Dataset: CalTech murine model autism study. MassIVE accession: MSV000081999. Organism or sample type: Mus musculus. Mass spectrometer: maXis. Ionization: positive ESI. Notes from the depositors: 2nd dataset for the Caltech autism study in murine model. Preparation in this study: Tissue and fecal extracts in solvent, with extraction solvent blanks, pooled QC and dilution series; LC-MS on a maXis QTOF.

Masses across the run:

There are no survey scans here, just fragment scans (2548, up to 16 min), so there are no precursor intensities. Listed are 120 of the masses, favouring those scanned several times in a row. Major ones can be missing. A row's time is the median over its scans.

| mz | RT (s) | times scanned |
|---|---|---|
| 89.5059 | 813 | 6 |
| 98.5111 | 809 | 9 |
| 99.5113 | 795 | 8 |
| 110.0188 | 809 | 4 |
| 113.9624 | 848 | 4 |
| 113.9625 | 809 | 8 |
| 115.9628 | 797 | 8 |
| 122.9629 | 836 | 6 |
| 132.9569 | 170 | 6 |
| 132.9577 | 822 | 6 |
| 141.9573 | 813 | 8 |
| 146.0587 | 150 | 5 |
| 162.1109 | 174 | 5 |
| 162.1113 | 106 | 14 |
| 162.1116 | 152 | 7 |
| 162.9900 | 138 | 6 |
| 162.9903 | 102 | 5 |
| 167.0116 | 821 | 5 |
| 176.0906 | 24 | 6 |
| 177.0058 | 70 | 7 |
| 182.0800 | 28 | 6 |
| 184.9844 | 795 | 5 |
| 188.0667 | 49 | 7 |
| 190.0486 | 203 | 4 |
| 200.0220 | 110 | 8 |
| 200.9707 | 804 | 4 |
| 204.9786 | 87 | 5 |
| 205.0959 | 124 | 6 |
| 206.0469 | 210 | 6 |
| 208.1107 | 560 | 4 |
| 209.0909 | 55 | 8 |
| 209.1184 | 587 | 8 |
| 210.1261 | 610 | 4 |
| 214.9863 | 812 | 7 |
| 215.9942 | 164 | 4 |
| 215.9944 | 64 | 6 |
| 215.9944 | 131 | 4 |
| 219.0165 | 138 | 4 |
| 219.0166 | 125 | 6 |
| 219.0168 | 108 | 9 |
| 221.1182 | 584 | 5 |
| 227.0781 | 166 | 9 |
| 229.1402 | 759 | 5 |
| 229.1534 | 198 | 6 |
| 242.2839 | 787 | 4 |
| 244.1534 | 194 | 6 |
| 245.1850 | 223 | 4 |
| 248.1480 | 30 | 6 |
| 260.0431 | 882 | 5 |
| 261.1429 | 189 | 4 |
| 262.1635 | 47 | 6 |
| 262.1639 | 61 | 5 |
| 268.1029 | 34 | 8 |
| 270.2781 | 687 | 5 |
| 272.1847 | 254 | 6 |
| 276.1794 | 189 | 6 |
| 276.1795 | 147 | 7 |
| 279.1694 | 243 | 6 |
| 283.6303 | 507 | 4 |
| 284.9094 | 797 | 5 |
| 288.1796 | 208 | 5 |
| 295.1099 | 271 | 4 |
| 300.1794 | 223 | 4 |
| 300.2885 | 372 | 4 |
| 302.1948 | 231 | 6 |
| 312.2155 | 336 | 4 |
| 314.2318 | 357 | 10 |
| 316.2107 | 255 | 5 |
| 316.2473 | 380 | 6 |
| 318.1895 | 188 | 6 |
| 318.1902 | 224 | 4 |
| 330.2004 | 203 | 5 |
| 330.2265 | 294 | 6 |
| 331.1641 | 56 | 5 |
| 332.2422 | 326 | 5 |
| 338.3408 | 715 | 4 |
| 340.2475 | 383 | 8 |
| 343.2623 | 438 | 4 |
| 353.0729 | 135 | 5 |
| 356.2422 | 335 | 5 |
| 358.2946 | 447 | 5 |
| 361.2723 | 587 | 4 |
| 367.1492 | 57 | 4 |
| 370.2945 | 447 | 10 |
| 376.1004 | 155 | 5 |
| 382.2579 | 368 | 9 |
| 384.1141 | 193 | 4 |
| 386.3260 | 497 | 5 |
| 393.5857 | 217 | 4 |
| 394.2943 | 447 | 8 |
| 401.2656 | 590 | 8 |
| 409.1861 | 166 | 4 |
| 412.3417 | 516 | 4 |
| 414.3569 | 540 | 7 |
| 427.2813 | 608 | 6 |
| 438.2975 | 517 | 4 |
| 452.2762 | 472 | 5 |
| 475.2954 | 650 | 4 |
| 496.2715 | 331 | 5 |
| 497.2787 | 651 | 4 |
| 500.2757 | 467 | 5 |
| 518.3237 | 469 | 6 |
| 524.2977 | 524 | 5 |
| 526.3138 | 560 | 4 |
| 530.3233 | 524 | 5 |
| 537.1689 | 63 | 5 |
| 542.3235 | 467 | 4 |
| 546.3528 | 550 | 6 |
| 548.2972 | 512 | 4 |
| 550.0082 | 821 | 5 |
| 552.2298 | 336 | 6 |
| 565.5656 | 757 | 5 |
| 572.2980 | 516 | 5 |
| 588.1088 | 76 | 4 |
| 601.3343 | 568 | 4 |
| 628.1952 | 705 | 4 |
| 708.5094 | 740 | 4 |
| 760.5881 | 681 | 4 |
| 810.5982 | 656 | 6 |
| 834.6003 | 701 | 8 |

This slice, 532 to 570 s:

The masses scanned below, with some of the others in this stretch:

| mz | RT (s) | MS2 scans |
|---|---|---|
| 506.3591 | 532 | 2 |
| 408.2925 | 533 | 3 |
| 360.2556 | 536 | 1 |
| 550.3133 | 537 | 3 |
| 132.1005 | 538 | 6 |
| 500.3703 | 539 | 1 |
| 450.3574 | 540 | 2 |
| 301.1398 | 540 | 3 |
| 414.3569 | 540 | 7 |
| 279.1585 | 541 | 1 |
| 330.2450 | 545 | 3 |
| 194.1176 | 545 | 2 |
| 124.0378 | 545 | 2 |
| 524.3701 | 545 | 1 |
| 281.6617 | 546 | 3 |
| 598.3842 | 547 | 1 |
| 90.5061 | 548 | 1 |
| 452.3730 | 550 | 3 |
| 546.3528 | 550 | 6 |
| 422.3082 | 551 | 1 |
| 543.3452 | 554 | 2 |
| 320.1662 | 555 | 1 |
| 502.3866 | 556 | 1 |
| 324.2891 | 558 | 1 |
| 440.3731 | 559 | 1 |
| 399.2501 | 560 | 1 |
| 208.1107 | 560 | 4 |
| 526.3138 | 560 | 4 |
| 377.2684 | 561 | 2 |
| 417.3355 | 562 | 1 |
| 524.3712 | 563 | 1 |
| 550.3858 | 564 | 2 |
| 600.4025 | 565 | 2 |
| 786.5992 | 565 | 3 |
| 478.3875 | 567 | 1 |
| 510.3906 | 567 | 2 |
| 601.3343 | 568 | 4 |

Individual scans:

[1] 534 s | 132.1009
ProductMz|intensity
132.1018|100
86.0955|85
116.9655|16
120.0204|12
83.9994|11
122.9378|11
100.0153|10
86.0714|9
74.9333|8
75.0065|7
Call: C6H14NO2+; most likely C6H13NO2 as [M+H]+. No structure assigned. Estimated probability 0.97. Likely class: Carboxylic acids and derivatives.
Annotated peaks: 86.0955 C5H12N+ loss of CH2O2; 132.1018 precursor
Ranked candidates for C6H13NO2 [M+H]+: Leucine, CC(C)CC(N)C(=O)O, p=0.15; Isoleucine, CCC(C)C(N)C(=O)O, p=0.05; other, p=0.80

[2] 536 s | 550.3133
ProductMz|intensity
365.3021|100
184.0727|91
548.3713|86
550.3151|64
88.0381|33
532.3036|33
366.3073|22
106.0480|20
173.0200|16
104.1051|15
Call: A weak lead: LPS 20:2, C26H48NO9P, [M+H]+. Estimated probability 0.58.
Annotated peaks: 88.0381 C3H6NO2+; 104.1051 C5H14NO+; 106.0480 C3H8NO3+; 173.0200 C3H10O6P+; 184.0727 C5H15NO4P+; 365.3021 C23H41O3+; 532.3036 C26H47NO8P+ loss of H2O; 550.3151 precursor

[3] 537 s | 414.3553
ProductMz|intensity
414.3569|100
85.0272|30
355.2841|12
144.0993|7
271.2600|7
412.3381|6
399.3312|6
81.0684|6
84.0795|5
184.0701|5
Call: CAR 17:0, C24H47NO4, [M+H]+; acylcarnitine by its class-specific fragments.
Annotated peaks: 81.0684 C6H9+; 84.0795 C5H10N+; 85.0272 C4H5O2+; 271.2600 C17H35O2+; 355.2841 C21H39O4+ loss of C3H9N; 414.3569 precursor

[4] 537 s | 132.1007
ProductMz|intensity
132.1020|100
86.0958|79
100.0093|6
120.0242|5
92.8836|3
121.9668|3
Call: C6H14NO2+; most likely C6H13NO2 as [M+H]+. No structure assigned. Estimated probability 0.97.
Annotated peaks: 86.0958 C5H12N+ loss of CH2O2; 132.1020 precursor
Ranked candidates for C6H13NO2 [M+H]+: Isoleucine, CCC(C)C(N)C(=O)O, p=0.27; Leucine, CC(C)CC(N)C(=O)O, p=0.04; other, p=0.69

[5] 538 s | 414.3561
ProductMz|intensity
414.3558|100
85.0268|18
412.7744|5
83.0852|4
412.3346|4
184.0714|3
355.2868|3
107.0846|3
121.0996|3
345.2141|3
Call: Tentative composition C24H48NO4+.

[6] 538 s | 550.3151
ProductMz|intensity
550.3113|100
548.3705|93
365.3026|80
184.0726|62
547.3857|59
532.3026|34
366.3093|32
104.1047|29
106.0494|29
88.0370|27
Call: The ion is C26H49NO9P+. A better scan would help confirm this.

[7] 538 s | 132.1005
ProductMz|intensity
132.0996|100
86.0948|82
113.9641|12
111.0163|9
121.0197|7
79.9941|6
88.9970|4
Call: Tentatively Leucine, CC(C)CC(N)C(=O)O or a related isomer (C6H13NO2, [M+H]+). A better scan would help confirm this. Estimated probability 0.51.
Annotated peaks: 86.0948 C5H12N+ loss of CH2O2; 132.0996 precursor

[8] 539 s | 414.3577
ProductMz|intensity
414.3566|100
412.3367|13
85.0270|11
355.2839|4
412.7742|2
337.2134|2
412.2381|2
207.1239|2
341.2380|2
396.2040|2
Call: Lipid: CAR 17:0 (C24H47NO4, [M+H]+).
Annotated peaks: 85.0270 C4H5O2+; 355.2839 C21H39O4+ loss of C3H9N; 414.3566 precursor

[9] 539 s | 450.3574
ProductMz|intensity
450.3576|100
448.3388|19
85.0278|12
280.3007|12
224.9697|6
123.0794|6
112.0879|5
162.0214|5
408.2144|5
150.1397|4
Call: Tentative composition C27H48NO4+. A better scan would help confirm this.

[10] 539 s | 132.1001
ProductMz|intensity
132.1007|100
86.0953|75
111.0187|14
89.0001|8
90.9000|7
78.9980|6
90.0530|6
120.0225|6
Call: Mass differences fit CH2O2 to 86.0953. Low-mass fragments fit 90.0530 C3H8NO2+, 86.0953 C5H12N+. Often a marker: 86.0953 (leucine or isoleucine immonium); isomers are possible. No confident formula. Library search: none.

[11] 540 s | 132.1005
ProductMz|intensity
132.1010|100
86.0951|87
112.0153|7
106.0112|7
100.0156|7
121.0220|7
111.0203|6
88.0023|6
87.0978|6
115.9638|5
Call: Tentatively Leucine, CC(C)CC(N)C(=O)O or a related isomer (C6H13NO2, [M+H]+). Estimated probability 0.54. Likely class: Carboxylic acids and derivatives. A better scan would help confirm this.
Annotated peaks: 86.0951 C5H12N+ loss of CH2O2; 132.1010 precursor

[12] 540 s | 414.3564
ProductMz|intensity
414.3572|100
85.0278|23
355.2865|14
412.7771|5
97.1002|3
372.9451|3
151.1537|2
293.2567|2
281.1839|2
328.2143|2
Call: Tentative composition C24H48NO4+. Estimated probability 0.83.
Annotated peaks: 85.0278 C4H5O2+; 97.1002 C7H13+; 414.3572 precursor

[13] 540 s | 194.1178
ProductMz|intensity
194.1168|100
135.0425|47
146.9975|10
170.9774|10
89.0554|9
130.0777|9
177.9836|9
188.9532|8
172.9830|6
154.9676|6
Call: Tentative composition C11H16NO2+.

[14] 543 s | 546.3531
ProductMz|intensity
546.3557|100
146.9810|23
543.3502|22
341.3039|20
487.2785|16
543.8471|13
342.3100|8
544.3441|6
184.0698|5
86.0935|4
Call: Mass differences fit C3H9N to 487.2785. No confident formula. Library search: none.

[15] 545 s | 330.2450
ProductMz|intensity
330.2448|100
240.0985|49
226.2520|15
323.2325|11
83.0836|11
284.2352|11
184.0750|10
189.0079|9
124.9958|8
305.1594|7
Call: Low-mass fragments fit 83.0836 C6H11+. No confident formula. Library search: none.

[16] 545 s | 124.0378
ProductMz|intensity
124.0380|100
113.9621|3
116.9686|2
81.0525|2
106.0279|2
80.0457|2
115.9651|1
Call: Tentative composition C6H6NO2+. A better scan would help confirm this.

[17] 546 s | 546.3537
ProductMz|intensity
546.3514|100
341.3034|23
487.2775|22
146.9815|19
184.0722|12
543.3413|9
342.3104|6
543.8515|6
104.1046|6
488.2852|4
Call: Lipid LPC 18:0 or its isomer PC O-18:0 (C26H54NO7P, [M+Na]+); chains and positions are not fixed. Another ion of the same compound would help confirm this. Estimated probability 0.90.
Annotated peaks: 146.9815 C2H5NaO4P+; 341.3034 C21H41O3+; 487.2775 C23H45NaO7P+ loss of C3H9N; 546.3514 precursor

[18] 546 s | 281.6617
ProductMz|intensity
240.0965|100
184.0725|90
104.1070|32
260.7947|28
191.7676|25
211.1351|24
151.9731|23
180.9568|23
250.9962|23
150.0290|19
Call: No confident formula. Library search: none.

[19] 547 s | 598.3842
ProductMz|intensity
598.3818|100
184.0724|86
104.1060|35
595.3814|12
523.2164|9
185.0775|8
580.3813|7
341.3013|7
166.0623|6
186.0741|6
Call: LPC 24:5, C32H56NO7P, [M+H]+; lysophosphatidylcholine by its class-specific fragments.
Annotated peaks: 104.1060 C5H14NO+; 166.0623 C5H13NO3P+; 184.0724 C5H15NO4P+; 341.3013 C21H41O3+; 598.3818 precursor

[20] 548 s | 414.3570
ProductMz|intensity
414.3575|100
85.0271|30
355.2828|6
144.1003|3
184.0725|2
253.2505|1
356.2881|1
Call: [M+H]+ of CAR 17:0, C24H47NO4 (rule-based lipid annotation).
Annotated peaks: 85.0271 C4H5O2+; 144.1003 C7H14NO2+; 253.2505 C17H33O+; 355.2828 C21H39O4+ loss of C3H9N; 414.3575 precursor

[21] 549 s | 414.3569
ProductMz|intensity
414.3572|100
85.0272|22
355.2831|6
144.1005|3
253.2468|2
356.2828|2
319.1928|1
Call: Lipid: CAR 17:0 (C24H47NO4, [M+H]+).
Annotated peaks: 85.0272 C4H5O2+; 144.1005 C7H14NO2+; 355.2831 C21H39O4+ loss of C3H9N; 414.3572 precursor

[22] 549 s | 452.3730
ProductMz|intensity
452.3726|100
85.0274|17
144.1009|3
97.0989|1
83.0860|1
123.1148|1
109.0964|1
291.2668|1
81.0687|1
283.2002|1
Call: The ion is C27H50NO4+. Estimated probability 1.00. Likely class: Fatty Acyls.
Annotated peaks: 83.0860 C6H11+; 85.0274 C4H5O2+; 123.1148 C9H15+; 144.1009 C7H14NO2+; 452.3726 precursor

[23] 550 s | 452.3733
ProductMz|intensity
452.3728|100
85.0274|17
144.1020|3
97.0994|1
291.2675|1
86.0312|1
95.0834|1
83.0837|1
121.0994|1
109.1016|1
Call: Level 3: CAR 20:2 | C27H49NO4 | [M+H]+.
Annotated peaks: 83.0837 C6H11+; 85.0274 C4H5O2+; 97.0994 C7H13+; 121.0994 C9H13+; 144.1020 C7H14NO2+; 291.2675 C20H35O+; 452.3728 precursor

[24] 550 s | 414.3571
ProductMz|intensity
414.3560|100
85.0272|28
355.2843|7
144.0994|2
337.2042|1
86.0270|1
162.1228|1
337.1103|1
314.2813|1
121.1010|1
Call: Fragments are those of a acylcarnitine. Mass fits CAR 17:0, C24H47NO4, as [M+H]+.
Annotated peaks: 85.0272 C4H5O2+; 355.2843 C21H39O4+ loss of C3H9N; 414.3560 precursor

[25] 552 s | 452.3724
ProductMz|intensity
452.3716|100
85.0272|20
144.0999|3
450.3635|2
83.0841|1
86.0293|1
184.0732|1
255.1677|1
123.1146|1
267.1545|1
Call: Fragments are those of a acylcarnitine. Mass fits CAR 20:2, C27H49NO4, as [M+H]+.
Annotated peaks: 83.0841 C6H11+; 85.0272 C4H5O2+; 144.0999 C7H14NO2+; 452.3716 precursor

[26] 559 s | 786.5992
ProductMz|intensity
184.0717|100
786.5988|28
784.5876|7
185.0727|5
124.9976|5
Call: [M+H]+ of PC 36:2, C44H84NO8P (rule-based lipid annotation). Sum composition; the individual chains are not resolved.
Annotated peaks: 124.9976 C2H6O4P+; 184.0717 C5H15NO4P+; 786.5988 precursor

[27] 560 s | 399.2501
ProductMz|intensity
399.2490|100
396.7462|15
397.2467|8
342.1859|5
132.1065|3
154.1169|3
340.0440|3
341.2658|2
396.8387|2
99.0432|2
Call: Tentative composition C23H36NaO4+. Another ion of the same compound would help confirm this.

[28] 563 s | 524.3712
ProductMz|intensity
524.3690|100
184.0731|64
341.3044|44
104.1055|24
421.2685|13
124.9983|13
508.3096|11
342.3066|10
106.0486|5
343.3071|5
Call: LPC 18:0, C26H54NO7P, [M+H]+; lysophosphatidylcholine by its class-specific fragments.
Annotated peaks: 104.1055 C5H14NO+; 106.0486 C3H8NO3+; 124.9983 C2H6O4P+; 341.3044 C21H41O3+; 421.2685 C21H42O6P+; 524.3690 precursor

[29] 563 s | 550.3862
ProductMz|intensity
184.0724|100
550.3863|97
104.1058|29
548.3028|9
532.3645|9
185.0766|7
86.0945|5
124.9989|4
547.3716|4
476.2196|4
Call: lysophosphatidylcholine; LPC 20:1; C28H56NO7P; [M+H]+.
Annotated peaks: 86.0945 C5H12N+; 104.1058 C5H14NO+; 124.9989 C2H6O4P+; 184.0724 C5H15NO4P+; 550.3863 precursor

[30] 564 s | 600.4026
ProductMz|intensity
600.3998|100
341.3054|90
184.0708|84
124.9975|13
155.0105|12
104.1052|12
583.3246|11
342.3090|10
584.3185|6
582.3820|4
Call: [M+H]+ of LPC 24:4, C32H58NO7P (rule-based lipid annotation).
Annotated peaks: 104.1052 C5H14NO+; 184.0708 C5H15NO4P+; 600.3998 precursor

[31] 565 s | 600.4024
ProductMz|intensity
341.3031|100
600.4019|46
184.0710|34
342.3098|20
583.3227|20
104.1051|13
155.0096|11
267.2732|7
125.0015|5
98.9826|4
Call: Lipid: LPC 24:4 (C32H58NO7P, [M+H]+).
Annotated peaks: 98.9826 H4O4P+; 104.1051 C5H14NO+; 155.0096 C3H8O5P+; 184.0710 C5H15NO4P+; 341.3031 C21H41O3+; 600.4019 precursor

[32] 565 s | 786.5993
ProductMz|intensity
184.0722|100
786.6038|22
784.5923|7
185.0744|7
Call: [M+H]+ of PC 36:2, C44H84NO8P (rule-based lipid annotation).
Annotated peaks: 184.0722 C5H15NO4P+; 786.6038 precursor

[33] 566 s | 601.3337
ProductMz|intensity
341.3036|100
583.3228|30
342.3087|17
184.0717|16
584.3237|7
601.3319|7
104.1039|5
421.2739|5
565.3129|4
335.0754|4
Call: Lipid LPI 18:0 (C27H53O12P, [M+H]+); chains and positions are not fixed. Estimated probability 0.91.
Annotated peaks: 341.3036 C21H41O3+; 421.2739 C21H41O8+; 565.3129 C27H50O10P+ loss of 2 H2O; 583.3228 C27H52O11P+ loss of H2O; 601.3319 precursor

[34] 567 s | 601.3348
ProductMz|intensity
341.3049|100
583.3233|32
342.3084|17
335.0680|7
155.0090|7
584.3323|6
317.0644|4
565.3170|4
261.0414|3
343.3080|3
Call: Lipid LPI 18:0 (C27H53O12P, [M+H]+); chains and positions are not fixed. Estimated probability 0.93.
Annotated peaks: 155.0090 C3H8O5P+; 341.3049 C21H41O3+; 583.3233 C27H52O11P+ loss of H2O

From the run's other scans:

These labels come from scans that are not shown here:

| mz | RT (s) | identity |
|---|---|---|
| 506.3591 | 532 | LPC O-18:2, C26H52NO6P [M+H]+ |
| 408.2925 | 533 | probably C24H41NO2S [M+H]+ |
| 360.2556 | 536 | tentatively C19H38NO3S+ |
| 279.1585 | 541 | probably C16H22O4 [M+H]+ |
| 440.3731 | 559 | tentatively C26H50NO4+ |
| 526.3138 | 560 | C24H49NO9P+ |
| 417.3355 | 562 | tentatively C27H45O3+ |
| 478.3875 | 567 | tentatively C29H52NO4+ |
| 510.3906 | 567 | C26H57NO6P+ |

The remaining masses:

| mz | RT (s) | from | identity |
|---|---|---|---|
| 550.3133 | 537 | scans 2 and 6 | tentatively LPS 20:2, C26H48NO9P [M+H]+ |
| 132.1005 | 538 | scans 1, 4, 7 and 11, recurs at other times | tentatively Leucine or an isomer, C6H13NO2 [M+H]+ (perhaps background, or a peak's tail) |
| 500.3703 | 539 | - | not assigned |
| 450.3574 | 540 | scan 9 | tentatively C27H48NO4+ |
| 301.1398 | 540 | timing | probably [M+Na]+ of the molecule that gives 279.1585 (C16H22O4) |
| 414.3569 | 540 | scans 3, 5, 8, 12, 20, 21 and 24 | CAR 17:0, C24H47NO4 [M+H]+ |
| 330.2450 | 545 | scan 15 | not assigned |
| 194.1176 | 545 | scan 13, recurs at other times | tentatively C11H16NO2+ (perhaps background, or a peak's tail) |
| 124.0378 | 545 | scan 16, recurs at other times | tentatively C6H6NO2+ (perhaps background, or a peak's tail) |
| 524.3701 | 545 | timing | probably [M+H]+ of the molecule that gives 546.3528 (likely LPC 18:0 or its isomer PC O-18:0) |
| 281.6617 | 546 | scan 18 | not assigned |
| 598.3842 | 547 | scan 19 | LPC 24:5, C32H56NO7P [M+H]+ |
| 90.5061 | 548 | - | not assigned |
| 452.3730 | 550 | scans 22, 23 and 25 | CAR 20:2, C27H49NO4 [M+H]+ |
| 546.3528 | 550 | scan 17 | likely LPC 18:0 or its isomer PC O-18:0, C26H54NO7P [M+Na]+ |
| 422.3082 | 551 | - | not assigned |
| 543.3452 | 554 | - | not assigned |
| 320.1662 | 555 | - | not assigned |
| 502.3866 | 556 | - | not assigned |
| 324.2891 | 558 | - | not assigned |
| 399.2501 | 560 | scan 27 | tentatively C23H36NaO4+ |
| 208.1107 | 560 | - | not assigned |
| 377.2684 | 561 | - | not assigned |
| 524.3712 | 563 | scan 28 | LPC 18:0, C26H54NO7P [M+H]+ |
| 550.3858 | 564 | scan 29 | LPC 20:1, C28H56NO7P [M+H]+ |
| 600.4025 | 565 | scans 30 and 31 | LPC 24:4, C32H58NO7P [M+H]+ |
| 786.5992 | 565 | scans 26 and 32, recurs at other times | PC 36:2, C44H84NO8P [M+H]+ (perhaps background, or a peak's tail) |
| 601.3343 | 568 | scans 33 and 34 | LPI 18:0, C27H53O12P [M+H]+ |

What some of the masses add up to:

- At 541 s, 2 masses probably come from one molecule, C16H22O4: 279.1585 [M+H]+ and 301.1398 [M+Na]+.
- At 550 s, 2 masses probably come from one molecule, likely LPC 18:0 or its isomer PC O-18:0 (C26H54NO7P): 546.3528 [M+Na]+ and 524.3701 [M+H]+.